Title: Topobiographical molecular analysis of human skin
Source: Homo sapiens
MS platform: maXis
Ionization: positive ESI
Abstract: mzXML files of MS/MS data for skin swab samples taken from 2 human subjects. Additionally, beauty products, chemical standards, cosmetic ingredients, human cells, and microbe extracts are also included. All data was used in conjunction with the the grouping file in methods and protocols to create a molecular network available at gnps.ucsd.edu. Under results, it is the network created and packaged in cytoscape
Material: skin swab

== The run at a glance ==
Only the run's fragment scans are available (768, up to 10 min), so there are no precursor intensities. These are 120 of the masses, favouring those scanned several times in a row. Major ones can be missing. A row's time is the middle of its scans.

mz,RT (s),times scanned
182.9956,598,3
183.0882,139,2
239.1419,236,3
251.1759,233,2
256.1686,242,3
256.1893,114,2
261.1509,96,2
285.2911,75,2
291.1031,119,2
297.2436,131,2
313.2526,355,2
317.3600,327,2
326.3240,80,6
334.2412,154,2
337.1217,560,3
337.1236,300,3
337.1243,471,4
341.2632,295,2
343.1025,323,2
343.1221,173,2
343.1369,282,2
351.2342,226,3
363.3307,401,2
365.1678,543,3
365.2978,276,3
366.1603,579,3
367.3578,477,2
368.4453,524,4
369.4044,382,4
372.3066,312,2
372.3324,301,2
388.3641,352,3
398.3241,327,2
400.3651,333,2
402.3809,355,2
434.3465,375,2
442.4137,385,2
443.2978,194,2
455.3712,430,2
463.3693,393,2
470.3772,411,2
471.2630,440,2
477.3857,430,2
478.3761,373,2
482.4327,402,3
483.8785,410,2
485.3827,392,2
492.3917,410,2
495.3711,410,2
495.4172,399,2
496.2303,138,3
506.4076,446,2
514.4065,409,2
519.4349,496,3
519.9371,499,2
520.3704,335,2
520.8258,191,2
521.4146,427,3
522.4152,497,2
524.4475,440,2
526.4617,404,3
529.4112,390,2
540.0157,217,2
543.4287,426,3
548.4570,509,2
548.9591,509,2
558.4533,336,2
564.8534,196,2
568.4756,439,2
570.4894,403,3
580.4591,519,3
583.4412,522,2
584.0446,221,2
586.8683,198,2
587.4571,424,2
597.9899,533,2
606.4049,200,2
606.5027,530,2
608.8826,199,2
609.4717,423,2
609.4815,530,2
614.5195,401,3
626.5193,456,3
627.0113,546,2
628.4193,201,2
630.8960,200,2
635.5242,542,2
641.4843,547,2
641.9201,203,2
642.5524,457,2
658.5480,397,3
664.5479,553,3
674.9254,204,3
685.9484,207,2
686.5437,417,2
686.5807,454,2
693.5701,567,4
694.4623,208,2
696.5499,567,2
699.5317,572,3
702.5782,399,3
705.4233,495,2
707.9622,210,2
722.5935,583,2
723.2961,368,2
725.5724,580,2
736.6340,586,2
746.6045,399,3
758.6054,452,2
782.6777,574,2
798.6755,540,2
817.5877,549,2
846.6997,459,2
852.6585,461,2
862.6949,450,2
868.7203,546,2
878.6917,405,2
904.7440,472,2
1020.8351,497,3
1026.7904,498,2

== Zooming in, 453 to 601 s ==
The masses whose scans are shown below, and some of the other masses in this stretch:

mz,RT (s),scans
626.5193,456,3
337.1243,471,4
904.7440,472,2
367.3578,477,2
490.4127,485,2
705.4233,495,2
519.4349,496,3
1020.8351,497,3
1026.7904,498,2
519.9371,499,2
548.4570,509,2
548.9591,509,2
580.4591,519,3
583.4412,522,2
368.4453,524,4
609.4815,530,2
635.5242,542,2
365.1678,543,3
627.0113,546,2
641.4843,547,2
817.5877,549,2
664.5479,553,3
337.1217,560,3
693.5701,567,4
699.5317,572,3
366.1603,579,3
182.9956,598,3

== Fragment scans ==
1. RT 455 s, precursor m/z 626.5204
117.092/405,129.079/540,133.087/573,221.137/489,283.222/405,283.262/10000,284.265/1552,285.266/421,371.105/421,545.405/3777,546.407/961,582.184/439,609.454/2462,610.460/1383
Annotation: Ion formula probably C33H72NO9+.
Candidates for C33H68O9 [M+NH4]+, with the chance of each: CCCCCCCCCCCCCCCCCOCCOCCOCCOCCOCCOCCOCCOCCO, p=0.25; CCCCCCCCCCCCCCCCOCCOCCOCCOCCOCCOCCOCCOCCOC, p=0.03; something else, p=0.72
Fragment ions: 283.222: C17H31O3+; 283.262: C18H35O2+

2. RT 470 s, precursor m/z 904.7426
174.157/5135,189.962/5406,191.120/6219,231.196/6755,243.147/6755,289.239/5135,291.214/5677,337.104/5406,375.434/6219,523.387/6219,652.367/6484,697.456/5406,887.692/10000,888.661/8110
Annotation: Ion formula probably C58H98NO6+.

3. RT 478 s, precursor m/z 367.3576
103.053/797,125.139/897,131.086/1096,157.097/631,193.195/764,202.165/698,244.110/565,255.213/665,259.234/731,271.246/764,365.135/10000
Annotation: Ion formula probably C24H47O2+.

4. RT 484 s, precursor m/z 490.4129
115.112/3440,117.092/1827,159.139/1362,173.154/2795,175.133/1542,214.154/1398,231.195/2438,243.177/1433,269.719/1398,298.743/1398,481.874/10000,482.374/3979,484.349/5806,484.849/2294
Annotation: Ion formula probably C27H56NO6+. This scan alone may not settle the call. Some main peaks are unassigned, so the spectrum may be mixed.

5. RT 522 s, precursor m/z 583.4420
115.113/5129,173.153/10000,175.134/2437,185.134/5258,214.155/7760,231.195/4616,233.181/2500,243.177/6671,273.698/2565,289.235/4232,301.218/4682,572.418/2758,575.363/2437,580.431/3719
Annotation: Ion formula probably C30H63O10+.

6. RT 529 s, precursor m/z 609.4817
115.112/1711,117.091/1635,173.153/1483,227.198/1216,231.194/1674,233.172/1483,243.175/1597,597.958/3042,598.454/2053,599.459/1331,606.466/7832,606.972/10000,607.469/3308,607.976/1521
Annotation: Ion formula probably C35H65N2O6+. Another ion of the same compound would help confirm this.

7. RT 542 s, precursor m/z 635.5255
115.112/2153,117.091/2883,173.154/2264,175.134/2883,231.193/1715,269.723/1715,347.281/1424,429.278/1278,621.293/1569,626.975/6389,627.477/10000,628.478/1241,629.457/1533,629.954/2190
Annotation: Ion formula probably C39H71O6+. This scan alone may not settle the call.

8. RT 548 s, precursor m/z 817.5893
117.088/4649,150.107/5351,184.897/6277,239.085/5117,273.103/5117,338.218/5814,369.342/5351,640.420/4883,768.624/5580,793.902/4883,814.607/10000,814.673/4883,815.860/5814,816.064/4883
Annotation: Ion formula probably C44H82NO12+. The selected precursor is its M+1 isotope peak.

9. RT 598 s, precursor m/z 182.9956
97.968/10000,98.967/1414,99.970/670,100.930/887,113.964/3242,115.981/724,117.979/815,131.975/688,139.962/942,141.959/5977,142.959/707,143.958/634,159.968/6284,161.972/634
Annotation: Reads as inorganic or metal-containing ion.

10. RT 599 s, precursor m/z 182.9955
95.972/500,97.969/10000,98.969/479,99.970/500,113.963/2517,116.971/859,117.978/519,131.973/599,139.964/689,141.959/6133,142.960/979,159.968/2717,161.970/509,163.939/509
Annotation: Reads as inorganic or metal-containing ion.

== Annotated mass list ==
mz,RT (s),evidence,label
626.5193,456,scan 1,tentatively C33H72NO9+
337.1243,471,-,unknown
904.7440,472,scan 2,tentatively C58H98NO6+
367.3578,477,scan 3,tentatively C24H47O2+
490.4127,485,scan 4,tentatively C27H56NO6+ (the spectrum may be mixed)
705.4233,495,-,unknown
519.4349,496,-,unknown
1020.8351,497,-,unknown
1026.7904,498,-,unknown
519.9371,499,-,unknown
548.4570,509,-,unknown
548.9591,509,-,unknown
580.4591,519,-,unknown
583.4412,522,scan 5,tentatively C30H63O10+
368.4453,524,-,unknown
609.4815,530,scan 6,tentatively C35H65N2O6+
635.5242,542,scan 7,tentatively C39H71O6+
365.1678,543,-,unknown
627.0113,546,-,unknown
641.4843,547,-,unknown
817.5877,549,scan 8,perhaps an isotope peak of C44H82NO12+
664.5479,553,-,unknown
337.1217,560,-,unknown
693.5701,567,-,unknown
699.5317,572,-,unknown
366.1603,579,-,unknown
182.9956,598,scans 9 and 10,probably an inorganic or metal-containing ion